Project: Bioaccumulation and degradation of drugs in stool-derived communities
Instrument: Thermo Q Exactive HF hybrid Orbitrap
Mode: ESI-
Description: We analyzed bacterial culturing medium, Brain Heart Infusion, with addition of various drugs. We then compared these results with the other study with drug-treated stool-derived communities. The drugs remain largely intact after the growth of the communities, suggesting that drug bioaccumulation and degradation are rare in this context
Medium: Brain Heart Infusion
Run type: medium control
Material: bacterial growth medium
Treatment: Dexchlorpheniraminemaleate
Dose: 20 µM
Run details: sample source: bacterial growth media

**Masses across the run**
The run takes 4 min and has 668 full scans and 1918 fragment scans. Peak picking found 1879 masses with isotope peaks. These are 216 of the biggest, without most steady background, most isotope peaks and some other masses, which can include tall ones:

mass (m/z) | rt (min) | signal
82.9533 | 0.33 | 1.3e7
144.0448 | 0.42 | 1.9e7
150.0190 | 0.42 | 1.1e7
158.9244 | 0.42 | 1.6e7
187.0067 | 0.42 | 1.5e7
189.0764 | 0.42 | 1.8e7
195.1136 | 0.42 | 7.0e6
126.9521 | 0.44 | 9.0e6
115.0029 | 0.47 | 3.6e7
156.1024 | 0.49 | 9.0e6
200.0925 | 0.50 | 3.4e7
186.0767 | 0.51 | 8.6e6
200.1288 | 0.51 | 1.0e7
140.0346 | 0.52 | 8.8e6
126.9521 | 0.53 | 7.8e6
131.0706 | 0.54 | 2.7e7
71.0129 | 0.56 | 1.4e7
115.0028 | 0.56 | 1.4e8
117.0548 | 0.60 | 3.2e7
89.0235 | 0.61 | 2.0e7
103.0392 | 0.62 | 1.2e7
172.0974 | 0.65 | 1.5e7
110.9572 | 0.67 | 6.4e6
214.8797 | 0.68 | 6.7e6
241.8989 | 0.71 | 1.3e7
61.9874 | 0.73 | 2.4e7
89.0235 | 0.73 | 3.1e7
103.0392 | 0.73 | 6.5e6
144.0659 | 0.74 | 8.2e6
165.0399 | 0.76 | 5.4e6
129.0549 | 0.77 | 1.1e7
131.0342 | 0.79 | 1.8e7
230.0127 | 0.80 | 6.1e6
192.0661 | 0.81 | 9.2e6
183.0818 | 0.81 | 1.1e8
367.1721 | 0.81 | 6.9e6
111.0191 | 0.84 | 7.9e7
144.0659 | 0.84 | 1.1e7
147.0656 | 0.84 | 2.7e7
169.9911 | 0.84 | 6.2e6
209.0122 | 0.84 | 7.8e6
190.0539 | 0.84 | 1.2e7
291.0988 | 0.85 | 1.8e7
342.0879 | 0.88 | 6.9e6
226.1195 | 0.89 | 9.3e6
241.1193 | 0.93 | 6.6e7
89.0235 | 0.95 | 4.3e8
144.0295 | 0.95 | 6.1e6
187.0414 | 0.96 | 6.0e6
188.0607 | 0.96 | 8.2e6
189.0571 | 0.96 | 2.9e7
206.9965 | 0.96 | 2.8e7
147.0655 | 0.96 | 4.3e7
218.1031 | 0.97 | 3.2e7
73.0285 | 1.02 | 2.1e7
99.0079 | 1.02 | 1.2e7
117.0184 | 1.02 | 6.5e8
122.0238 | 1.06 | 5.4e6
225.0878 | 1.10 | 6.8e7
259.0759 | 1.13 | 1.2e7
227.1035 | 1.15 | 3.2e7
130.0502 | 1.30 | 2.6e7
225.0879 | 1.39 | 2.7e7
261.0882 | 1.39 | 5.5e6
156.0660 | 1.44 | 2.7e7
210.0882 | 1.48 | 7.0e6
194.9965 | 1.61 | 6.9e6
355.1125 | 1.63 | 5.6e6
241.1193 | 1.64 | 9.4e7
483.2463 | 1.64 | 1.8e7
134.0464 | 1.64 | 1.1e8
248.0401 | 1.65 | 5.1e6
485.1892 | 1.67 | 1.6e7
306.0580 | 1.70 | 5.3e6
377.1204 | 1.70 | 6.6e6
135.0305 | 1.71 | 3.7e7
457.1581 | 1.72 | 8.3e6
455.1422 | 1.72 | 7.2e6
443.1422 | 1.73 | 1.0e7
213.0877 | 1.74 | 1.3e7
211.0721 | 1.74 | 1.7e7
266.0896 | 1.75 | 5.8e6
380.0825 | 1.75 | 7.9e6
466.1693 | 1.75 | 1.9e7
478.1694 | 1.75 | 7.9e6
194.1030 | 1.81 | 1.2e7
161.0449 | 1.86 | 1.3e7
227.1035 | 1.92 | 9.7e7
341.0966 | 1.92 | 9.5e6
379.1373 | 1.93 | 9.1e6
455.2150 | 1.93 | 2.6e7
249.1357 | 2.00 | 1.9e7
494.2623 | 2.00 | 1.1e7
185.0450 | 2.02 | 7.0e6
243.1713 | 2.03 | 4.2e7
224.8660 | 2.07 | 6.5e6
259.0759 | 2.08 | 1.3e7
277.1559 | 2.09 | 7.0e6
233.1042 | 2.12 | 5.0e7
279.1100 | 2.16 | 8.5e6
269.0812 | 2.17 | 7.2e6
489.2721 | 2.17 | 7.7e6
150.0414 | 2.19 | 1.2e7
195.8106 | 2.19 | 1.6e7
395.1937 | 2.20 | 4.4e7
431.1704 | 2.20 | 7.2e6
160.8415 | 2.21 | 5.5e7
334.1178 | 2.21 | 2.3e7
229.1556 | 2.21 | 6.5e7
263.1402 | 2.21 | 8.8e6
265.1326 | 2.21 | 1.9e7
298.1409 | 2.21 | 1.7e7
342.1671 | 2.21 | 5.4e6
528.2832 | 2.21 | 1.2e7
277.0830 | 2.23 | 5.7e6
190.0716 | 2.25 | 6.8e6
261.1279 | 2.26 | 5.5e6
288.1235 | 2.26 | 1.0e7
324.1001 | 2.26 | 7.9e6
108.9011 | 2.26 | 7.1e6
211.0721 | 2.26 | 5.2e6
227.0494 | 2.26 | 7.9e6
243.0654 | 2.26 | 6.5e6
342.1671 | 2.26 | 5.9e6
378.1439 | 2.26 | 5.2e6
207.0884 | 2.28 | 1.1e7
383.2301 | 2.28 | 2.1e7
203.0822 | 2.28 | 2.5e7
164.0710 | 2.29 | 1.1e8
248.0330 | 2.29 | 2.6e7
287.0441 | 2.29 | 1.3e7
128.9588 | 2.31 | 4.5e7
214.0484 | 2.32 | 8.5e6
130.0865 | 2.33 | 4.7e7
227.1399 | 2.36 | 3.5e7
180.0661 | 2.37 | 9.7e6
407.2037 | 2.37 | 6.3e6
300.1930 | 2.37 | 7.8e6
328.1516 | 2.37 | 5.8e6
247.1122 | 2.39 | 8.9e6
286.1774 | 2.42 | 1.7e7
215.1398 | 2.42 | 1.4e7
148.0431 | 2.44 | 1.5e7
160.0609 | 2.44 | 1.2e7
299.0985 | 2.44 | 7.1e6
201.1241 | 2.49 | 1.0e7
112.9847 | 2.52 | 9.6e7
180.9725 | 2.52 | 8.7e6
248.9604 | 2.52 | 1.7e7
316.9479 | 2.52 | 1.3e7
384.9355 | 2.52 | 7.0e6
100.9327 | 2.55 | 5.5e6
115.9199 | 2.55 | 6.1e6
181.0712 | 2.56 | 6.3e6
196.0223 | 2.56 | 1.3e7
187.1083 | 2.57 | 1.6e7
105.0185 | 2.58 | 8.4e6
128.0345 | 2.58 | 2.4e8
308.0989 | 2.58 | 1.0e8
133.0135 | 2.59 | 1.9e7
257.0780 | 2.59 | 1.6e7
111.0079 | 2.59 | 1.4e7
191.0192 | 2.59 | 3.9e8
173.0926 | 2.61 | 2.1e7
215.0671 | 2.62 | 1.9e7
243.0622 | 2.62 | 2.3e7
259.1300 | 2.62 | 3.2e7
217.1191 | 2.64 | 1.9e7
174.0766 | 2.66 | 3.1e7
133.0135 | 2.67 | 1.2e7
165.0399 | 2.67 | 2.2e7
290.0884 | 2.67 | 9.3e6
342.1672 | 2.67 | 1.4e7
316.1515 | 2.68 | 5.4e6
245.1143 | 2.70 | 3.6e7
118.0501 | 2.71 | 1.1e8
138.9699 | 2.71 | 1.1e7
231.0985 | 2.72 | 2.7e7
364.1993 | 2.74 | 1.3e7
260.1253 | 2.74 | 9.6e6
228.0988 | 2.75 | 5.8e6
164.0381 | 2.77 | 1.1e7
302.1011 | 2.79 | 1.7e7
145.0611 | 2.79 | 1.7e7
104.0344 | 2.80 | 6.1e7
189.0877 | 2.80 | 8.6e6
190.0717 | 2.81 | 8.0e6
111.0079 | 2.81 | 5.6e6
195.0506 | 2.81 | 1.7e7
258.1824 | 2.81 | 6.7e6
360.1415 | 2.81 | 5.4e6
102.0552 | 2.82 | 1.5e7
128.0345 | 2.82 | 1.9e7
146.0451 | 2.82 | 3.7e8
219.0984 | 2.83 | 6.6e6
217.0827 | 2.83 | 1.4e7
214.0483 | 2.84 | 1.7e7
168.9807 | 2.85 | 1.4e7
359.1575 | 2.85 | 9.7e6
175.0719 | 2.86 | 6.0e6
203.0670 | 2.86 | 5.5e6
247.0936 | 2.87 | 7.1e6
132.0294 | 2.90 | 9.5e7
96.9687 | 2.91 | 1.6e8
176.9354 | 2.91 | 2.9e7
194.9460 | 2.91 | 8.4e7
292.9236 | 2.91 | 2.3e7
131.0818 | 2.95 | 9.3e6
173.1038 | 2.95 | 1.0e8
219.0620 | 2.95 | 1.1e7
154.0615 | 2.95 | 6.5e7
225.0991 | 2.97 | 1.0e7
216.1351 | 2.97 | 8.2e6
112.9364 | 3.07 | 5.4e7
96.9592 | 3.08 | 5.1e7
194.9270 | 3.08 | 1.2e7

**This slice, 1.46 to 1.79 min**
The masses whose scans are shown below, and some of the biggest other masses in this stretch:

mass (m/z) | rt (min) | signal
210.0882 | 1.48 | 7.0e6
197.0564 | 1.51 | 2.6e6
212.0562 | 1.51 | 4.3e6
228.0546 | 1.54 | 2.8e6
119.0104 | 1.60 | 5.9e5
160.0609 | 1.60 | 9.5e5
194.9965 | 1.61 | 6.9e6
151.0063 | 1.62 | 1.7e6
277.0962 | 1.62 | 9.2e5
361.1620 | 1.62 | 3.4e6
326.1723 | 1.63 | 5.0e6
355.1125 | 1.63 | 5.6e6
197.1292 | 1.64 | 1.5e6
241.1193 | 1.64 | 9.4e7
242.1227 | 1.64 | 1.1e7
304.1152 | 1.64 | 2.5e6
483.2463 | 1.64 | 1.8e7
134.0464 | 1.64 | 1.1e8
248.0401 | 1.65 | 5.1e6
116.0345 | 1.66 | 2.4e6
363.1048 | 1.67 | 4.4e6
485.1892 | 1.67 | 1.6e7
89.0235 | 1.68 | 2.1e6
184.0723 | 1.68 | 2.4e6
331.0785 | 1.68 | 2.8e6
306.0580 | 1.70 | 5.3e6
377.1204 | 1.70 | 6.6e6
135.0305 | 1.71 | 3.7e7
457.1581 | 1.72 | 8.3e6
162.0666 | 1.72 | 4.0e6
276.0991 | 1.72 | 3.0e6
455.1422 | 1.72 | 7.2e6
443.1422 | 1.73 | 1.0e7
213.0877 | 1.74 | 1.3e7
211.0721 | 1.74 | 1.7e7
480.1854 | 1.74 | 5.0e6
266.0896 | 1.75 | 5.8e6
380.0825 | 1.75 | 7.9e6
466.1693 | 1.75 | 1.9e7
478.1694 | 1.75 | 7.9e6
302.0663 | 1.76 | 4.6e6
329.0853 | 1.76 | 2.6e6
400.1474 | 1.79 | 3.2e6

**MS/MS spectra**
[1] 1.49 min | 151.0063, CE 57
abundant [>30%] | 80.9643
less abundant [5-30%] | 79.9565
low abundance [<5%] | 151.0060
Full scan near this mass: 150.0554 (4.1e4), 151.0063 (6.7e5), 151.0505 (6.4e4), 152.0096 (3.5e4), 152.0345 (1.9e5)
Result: C4H7O4S-; most likely C4H8O4S as [M-H]-. No structure assigned.
Chance of each structure for C4H8O4S [M-H]-:
3-oxobutane-1-sulfonic acid, CC(=O)CCS(=O)(=O)O 11%
C=C(CO)CS(=O)(=O)O (in silico) 7%
1-hydroxybut-2-ene-2-sulfonic acid, CC=C(CO)S(=O)(=O)O (in silico) 3%
none of these 79%
Peak formulas, by exact mass:
151.0060: C4H7O4S- (precursor)
80.9643: HO3S-

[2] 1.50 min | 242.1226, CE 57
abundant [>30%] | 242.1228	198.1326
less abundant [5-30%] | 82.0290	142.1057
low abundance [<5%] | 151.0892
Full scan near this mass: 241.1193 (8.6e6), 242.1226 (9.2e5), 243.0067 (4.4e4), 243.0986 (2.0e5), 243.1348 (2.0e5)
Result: The ion is C11H17N2O4-. The selected precursor is its M+1 isotope peak.

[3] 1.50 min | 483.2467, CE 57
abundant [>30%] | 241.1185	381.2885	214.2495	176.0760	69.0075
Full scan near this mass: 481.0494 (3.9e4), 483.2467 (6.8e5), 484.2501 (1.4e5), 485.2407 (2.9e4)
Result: Tentative composition C22H35N4O8-. This scan alone may not settle the call.

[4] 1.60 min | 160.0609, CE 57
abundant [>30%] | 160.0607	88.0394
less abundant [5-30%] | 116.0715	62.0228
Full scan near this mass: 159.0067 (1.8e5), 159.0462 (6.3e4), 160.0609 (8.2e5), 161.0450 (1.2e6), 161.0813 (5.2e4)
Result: C6H10NO4-; most likely C6H11NO4 as [M-H]-. No structure assigned.
Chance of each structure for C6H11NO4 [M-H]-:
3-(2-carboxyethylamino)propanoic acid, O=C(O)CCNCCC(=O)O 37%
none of these 63%
Peak formulas, by exact mass:
160.0607: C6H10NO4- (precursor)
116.0715: C5H10NO2-
88.0394: C3H6NO2-
62.0228: CH4NO2-

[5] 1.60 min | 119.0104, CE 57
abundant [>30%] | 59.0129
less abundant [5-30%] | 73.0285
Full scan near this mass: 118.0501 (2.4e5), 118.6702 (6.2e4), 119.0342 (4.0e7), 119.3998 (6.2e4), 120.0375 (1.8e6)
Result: Tentative composition C2H3N2O4-. This scan alone may not settle the call. The spectrum may be mixed.

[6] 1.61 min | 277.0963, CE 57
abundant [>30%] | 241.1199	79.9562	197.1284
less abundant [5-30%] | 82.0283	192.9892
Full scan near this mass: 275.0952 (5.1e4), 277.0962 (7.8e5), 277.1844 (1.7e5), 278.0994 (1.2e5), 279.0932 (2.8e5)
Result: C11H18ClN2O4-; most likely C11H18N2O4 as [M+Cl]-. No structure assigned. Likely class: Carboxylic acids and derivatives. Another ion of the same compound would help confirm this.
Peak formulas, by exact mass:
241.1199: C11H17N2O4-
197.1284: C10H17N2O2-
82.0283: C4H4NO-

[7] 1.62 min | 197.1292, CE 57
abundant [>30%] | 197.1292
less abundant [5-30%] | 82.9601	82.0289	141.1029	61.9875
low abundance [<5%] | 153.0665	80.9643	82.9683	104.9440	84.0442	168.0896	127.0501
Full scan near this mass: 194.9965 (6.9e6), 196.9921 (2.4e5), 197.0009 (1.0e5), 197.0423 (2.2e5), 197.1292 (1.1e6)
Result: Elutes with scan 6, which has this ion among its fragments, so it may be a piece broken off in the ion source. Without that clue: The ion is C10H17N2O2-.

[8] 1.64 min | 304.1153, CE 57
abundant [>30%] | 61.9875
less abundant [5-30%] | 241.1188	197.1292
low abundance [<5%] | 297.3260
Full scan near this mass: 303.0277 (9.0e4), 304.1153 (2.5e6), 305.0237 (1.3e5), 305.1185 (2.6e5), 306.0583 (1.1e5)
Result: Elutes with scan 6, and the two masses fit one molecule, C11H18N2O4, as [M+Cl]- there and [M+NO3]- here. The ion is then C11H18N3O7-.
Peak formulas, by exact mass:
197.1292: C10H17N2O2-

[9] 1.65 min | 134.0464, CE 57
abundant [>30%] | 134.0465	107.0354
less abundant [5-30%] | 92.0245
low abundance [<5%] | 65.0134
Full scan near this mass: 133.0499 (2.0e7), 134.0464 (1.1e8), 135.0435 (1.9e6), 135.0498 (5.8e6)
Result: [M-H]- of C5H5N5; best candidate, uncertain: Adenine, Nc1nc[nH]c2ncnc1-2. This scan alone may not settle the call.
Chance of each structure for C5H5N5 [M-H]-:
Adenine, Nc1nc[nH]c2ncnc1-2 61%
none of these 39%
Peak formulas, by exact mass:
134.0465: C5H4N5- (precursor)
107.0354: C4H3N4-
92.0245: C4H2N3-
65.0134: C3HN2-

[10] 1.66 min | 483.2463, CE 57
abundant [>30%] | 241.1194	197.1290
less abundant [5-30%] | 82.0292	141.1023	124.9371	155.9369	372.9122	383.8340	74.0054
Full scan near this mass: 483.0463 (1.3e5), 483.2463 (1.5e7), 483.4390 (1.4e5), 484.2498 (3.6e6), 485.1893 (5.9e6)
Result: Comes out with scan 6, and the two masses fit one molecule, C11H18N2O4, as [M+Cl]- there and [2M-H]- here. The ion is then C22H35N4O8-.
Peak formulas, by exact mass:
197.1290: C10H17N2O2-
141.1023: C7H13N2O-
82.0292: C4H4NO-

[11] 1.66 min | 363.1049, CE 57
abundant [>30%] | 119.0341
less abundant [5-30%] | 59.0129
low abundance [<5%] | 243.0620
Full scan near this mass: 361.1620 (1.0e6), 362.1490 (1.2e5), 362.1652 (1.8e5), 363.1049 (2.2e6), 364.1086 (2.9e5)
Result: Ranked ion formulas (unconfirmed): C13H19N2O10-, score 0.39. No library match.

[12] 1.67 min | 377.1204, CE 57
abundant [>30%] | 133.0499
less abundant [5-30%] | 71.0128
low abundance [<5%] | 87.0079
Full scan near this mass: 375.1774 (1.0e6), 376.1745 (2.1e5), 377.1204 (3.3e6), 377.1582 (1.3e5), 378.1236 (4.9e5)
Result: Ranked ion formulas (unconfirmed): C19H21O8-, score 0.12; C23H18FO4-, score 0.11. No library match.

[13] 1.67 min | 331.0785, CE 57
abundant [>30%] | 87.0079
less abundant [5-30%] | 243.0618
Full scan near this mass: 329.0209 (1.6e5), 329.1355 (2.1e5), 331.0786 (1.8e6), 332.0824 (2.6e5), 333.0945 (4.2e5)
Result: Tentative composition C12H15N2O9-.
Peak formulas, by exact mass:
243.0618: C9H11N2O6-
87.0079: C3H3O3-

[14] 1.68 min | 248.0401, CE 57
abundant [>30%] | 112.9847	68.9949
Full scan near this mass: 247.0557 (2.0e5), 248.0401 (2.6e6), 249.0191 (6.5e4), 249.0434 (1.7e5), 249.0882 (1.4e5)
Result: Comes out with scan 9, and the two masses fit one molecule, C5H5N5, as [M-H]- there and [M+CF3COO]- here. Likely Adenine, Nc1nc[nH]c2ncnc1-2 (C5H5N5, [M+CF3COO]-). Another ion of the same compound would help confirm this.
Peak formulas, by exact mass:
112.9847: C2F3O2-
68.9949: CF3-

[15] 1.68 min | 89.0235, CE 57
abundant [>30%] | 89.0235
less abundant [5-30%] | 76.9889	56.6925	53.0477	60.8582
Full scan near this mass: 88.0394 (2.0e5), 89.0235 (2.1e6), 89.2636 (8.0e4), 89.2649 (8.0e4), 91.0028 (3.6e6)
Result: The ion is C3H5O3-. This scan alone may not settle the call.

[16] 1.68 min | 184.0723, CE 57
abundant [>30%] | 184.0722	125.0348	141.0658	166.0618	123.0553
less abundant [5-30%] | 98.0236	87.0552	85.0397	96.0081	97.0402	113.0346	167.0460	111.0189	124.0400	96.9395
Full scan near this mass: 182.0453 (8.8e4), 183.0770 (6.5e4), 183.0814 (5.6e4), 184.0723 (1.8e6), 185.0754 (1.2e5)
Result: Tentatively 2-(5-methyl-3,6-dioxopiperazin-2-yl)acetamide, CC1NC(=O)C(CC(N)=O)NC1=O or a related isomer (C7H11N3O3, [M-H]-). Likely class: Carboxylic acids and derivatives.
Peak formulas, by exact mass:
184.0722: C7H10N3O3- (precursor)
167.0460: C7H7N2O3-
166.0618: C7H8N3O2-
141.0658: C6H9N2O2-
125.0348: C5H5N2O2-
124.0400: C6H6NO2-
123.0553: C6H7N2O-
113.0346: C4H5N2O2-
111.0189: C4H3N2O2-
98.0236: C4H4NO2-
97.0402: C4H5N2O-
96.0081: C4H2NO2-
87.0552: C3H7N2O-
85.0397: C3H5N2O-

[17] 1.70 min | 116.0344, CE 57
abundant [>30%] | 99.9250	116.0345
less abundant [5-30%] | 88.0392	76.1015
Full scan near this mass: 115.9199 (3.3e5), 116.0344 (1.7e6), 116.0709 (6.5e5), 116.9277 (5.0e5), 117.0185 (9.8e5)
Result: The ion is C4H6NO3-. This scan alone may not settle the call.

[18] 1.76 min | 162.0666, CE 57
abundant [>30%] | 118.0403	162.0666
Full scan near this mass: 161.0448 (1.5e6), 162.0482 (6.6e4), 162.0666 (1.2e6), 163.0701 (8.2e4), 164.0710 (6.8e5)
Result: C8H8N3O-; most likely C8H9N3O as [M-H]-. No structure assigned.
Peak formulas, by exact mass:
162.0666: C8H8N3O- (precursor)
118.0403: C6H4N3-

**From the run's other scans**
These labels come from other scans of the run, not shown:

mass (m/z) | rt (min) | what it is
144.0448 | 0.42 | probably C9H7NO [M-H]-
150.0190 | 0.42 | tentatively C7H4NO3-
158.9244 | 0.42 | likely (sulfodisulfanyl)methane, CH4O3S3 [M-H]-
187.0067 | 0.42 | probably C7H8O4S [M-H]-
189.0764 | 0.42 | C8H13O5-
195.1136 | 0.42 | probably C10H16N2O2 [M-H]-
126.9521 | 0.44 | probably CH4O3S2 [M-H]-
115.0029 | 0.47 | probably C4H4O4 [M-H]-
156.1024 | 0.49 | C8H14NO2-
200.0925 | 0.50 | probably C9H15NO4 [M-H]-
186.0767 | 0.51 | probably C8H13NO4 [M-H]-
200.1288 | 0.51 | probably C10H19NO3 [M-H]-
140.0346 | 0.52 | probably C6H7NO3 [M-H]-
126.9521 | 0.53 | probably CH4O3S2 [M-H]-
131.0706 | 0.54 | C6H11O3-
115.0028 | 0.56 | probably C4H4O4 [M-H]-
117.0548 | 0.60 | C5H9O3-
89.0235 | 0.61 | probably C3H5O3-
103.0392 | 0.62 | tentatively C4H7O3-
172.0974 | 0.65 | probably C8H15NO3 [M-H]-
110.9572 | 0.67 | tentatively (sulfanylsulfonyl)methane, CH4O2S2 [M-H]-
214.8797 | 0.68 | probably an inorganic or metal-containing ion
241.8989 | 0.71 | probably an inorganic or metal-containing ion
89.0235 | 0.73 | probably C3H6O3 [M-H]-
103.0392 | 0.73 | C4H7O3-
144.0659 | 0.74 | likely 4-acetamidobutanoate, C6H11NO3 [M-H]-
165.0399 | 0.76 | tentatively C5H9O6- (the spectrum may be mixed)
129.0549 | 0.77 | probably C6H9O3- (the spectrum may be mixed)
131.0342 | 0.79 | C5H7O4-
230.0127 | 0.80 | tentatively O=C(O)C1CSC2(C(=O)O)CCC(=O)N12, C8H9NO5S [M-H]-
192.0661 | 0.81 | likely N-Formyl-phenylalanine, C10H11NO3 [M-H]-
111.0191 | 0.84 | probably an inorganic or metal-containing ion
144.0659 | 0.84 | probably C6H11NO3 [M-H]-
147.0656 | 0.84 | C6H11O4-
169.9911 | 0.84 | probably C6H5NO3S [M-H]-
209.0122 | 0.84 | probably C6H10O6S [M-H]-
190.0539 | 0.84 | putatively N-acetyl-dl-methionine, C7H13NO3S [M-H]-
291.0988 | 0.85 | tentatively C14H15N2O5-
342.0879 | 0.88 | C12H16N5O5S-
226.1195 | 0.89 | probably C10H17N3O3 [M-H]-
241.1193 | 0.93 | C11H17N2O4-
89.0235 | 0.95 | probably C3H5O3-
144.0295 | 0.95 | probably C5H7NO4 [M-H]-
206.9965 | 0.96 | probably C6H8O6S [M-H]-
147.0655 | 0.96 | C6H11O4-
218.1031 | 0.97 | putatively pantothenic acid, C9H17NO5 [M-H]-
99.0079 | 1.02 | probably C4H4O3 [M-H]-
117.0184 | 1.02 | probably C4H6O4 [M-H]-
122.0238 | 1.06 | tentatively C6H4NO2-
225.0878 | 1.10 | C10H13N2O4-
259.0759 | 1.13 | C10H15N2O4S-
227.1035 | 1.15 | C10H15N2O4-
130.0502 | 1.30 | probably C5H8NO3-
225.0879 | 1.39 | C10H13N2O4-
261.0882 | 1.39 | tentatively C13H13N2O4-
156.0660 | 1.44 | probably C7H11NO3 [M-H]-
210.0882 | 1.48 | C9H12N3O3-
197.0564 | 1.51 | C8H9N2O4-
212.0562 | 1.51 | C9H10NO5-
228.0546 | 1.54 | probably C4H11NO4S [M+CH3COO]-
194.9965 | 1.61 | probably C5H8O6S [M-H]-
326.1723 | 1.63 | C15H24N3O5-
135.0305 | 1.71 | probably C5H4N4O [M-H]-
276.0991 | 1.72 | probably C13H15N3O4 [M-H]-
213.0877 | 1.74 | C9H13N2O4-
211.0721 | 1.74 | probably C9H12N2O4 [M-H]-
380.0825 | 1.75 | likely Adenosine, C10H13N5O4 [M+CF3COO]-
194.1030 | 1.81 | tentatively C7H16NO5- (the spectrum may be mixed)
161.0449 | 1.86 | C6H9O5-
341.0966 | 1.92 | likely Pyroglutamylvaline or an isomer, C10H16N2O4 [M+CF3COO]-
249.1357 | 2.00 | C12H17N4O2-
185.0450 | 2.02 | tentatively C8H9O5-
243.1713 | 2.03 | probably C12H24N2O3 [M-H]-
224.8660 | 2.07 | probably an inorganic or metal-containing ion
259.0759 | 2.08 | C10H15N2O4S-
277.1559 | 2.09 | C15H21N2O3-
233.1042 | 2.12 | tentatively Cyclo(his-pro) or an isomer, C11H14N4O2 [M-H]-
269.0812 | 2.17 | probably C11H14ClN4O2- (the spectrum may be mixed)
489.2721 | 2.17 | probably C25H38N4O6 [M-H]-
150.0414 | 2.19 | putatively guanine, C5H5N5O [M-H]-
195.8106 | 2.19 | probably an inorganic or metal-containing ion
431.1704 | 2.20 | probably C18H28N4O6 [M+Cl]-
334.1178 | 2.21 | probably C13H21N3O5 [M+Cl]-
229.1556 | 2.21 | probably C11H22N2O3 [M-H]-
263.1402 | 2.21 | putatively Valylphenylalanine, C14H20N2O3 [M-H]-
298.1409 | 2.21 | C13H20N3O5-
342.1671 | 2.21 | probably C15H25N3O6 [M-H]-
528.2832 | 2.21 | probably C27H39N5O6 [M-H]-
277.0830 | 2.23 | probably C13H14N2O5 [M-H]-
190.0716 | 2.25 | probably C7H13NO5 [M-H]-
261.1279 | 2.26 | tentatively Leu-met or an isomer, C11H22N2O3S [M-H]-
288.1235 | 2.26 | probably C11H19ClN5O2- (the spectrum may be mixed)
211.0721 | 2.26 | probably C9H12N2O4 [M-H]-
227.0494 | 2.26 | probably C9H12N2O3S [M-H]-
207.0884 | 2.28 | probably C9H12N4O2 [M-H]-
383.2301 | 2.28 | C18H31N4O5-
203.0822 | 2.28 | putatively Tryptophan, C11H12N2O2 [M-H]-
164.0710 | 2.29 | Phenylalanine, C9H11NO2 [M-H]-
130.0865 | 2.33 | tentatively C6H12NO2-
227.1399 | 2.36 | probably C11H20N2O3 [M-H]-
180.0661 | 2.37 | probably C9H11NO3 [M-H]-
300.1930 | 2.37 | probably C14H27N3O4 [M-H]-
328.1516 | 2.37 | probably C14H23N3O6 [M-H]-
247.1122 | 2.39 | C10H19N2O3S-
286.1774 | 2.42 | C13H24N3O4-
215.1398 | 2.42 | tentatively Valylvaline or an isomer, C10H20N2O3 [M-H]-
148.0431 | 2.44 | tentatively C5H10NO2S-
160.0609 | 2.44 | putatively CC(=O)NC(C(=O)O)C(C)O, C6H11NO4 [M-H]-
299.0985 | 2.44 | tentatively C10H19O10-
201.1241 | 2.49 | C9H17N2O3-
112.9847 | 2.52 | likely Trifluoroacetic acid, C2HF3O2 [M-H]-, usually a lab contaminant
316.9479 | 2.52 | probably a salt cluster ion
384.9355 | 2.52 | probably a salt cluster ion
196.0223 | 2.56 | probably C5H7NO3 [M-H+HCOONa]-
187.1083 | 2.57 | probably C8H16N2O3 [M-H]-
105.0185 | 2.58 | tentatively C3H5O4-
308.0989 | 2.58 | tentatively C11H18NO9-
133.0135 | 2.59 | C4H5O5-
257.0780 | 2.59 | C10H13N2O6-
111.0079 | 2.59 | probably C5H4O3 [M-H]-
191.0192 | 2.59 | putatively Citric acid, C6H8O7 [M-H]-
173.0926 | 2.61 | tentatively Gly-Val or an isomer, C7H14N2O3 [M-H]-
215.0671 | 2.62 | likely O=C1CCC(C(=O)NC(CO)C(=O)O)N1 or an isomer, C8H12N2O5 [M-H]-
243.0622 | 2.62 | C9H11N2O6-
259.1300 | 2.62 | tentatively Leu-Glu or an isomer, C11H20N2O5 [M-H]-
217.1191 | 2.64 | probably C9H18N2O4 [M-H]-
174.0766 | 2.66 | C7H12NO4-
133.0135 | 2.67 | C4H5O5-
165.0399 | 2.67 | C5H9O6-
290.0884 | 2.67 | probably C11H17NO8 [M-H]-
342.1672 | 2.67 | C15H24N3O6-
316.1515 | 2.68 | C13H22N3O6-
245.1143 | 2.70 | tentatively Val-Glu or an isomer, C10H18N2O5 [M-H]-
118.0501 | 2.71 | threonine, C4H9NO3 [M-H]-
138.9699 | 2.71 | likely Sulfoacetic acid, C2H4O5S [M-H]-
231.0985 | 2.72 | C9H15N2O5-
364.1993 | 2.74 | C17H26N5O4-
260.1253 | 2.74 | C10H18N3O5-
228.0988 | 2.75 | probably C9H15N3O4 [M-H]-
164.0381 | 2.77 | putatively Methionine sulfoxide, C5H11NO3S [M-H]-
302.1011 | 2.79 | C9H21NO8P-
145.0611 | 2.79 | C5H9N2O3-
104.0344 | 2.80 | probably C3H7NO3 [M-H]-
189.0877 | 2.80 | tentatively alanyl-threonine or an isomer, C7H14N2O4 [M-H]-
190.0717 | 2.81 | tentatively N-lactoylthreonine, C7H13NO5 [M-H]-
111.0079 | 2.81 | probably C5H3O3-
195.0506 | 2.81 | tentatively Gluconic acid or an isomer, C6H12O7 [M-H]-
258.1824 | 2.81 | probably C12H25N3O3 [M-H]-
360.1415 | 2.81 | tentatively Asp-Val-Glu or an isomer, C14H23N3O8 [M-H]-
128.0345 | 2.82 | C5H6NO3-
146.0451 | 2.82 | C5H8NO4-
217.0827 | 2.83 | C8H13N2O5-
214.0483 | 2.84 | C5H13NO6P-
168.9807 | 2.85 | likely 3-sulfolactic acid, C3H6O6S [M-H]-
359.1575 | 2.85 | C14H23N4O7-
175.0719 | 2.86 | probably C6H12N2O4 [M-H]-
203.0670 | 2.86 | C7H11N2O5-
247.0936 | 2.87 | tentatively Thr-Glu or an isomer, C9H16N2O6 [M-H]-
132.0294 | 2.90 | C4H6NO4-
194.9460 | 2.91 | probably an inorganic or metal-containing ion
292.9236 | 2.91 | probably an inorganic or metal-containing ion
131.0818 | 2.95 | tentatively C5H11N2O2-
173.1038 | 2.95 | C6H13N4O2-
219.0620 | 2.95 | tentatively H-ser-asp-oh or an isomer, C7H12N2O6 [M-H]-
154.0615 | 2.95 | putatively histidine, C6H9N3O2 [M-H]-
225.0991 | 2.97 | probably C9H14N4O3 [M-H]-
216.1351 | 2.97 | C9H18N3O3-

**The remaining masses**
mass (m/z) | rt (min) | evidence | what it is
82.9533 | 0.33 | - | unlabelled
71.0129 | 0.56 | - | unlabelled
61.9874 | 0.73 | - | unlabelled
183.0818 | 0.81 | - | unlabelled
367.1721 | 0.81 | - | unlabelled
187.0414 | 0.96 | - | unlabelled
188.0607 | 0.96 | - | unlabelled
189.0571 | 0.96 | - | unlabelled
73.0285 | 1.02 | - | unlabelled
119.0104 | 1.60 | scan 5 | tentatively C2H3N2O4- (the spectrum may be mixed)
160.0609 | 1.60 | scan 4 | probably C6H11NO4 [M-H]-
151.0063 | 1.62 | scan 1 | probably C4H8O4S [M-H]-
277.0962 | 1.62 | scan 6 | probably C11H18N2O4 [M+Cl]-
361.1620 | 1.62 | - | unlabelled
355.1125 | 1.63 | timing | probably [M+CF3COO]- of the molecule that gives 277.0962 (C11H18N2O4)
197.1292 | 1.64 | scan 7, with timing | C10H17N2O2-, probably an in-source fragment of the molecule that gives 277.0962 (C11H18N2O4)
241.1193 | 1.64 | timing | probably [M-H]- of the molecule that gives 277.0962 (C11H18N2O4)
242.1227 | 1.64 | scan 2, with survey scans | probably an isotope peak of 241.1193
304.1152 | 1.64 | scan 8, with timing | probably [M+NO3]- of the molecule that gives 277.0962 (C11H18N2O4)
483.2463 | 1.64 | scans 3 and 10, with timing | probably [2M-H]- of the molecule that gives 277.0962 (C11H18N2O4)
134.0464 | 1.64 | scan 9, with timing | probably [M-H]- of the molecule that gives 248.0401 (likely Adenine)
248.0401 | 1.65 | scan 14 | likely Adenine, C5H5N5 [M+CF3COO]-
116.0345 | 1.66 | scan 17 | probably C4H6NO3-
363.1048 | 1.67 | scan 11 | unlabelled
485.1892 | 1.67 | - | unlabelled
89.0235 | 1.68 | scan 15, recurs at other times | probably C3H5O3- (perhaps background, or a peak's tail)
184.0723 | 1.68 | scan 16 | tentatively 2-(5-methyl-3,6-dioxopiperazin-2-yl)acetamide or an isomer, C7H11N3O3 [M-H]-
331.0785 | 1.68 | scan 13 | tentatively C12H15N2O9-
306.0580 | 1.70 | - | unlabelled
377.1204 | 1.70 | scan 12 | unlabelled
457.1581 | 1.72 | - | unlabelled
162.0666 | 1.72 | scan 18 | probably C8H9N3O [M-H]-
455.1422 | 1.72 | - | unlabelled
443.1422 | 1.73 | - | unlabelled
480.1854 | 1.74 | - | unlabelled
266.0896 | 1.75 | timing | probably [M-H]- of the molecule that gives 380.0825 (likely Adenosine)
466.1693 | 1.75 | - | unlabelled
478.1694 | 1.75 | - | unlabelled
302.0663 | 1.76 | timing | probably [M+Cl]- of the molecule that gives 380.0825 (likely Adenosine)
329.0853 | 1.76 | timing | probably [M+NO3]- of the molecule that gives 380.0825 (likely Adenosine)
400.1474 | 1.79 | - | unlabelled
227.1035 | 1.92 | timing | probably [M-H]- of the molecule that gives 341.0966 (likely Pyroglutamylvaline or an isomer)
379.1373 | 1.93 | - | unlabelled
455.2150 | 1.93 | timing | probably [2M-H]- of the molecule that gives 341.0966 (likely Pyroglutamylvaline or an isomer)
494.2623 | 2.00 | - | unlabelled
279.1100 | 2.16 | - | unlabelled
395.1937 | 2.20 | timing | probably [M-H]- of the molecule that gives 431.1704 (C18H28N4O6)
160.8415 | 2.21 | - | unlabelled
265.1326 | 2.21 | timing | probably [M+Cl]- of the molecule that gives 229.1556 (C11H22N2O3)
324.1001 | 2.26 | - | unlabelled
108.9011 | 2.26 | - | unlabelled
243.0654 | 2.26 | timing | probably [M+Cl]- of the molecule that gives 207.0884 (C9H12N4O2)
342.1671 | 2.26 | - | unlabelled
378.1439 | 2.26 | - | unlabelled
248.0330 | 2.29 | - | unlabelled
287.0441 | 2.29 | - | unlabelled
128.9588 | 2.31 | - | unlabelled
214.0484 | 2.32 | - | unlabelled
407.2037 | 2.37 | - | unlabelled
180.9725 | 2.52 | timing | probably [M-H+HCOONa]- of the molecule that gives 112.9847 (likely Trifluoroacetic acid), usually a lab contaminant
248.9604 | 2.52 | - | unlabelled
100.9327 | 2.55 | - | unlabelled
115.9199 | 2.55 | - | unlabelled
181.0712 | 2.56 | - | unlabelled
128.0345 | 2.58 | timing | probably [M-H]- of the molecule that gives 196.0223 (C5H7NO3)
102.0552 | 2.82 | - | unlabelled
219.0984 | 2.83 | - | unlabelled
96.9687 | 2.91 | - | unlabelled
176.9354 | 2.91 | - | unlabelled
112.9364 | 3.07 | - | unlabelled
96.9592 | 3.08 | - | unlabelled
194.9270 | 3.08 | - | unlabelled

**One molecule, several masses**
- At 1.62 min, 6 masses probably come from one molecule, C11H18N2O4: 277.0962 [M+Cl]-, 241.1193 [M-H]-, 304.1152 [M+NO3]-, 355.1125 [M+CF3COO]-, 483.2463 [2M-H]- and 197.1292 fragment.
- At 1.65 min, 2 masses probably come from one molecule, likely Adenine (C5H5N5): 248.0401 [M+CF3COO]- and 134.0464 [M-H]-.
- At 1.75 min, 4 masses probably come from one molecule, likely Adenosine (C10H13N5O4): 380.0825 [M+CF3COO]-, 266.0896 [M-H]-, 302.0663 [M+Cl]- and 329.0853 [M+NO3]-.
- At 1.92 min, 3 masses probably come from one molecule, likely Pyroglutamylvaline or an isomer (C10H16N2O4): 341.0966 [M+CF3COO]-, 227.1035 [M-H]- and 455.2150 [2M-H]-.
- At 2.20 min, 2 masses probably come from one molecule, C18H28N4O6: 431.1704 [M+Cl]- and 395.1937 [M-H]-.
- At 2.21 min, 2 masses probably come from one molecule, C11H22N2O3: 229.1556 [M-H]- and 265.1326 [M+Cl]-.
- At 2.28 min, 2 masses probably come from one molecule, C9H12N4O2: 207.0884 [M-H]- and 243.0654 [M+Cl]-.
- At 2.52 min, 2 masses probably come from one molecule, likely Trifluoroacetic acid (C2HF3O2), usually a lab contaminant: 112.9847 [M-H]- and 180.9725 [M-H+HCOONa]-.
- At 2.56 min, 2 masses probably come from one molecule, C5H7NO3: 196.0223 [M-H+HCOONa]- and 128.0345 [M-H]-.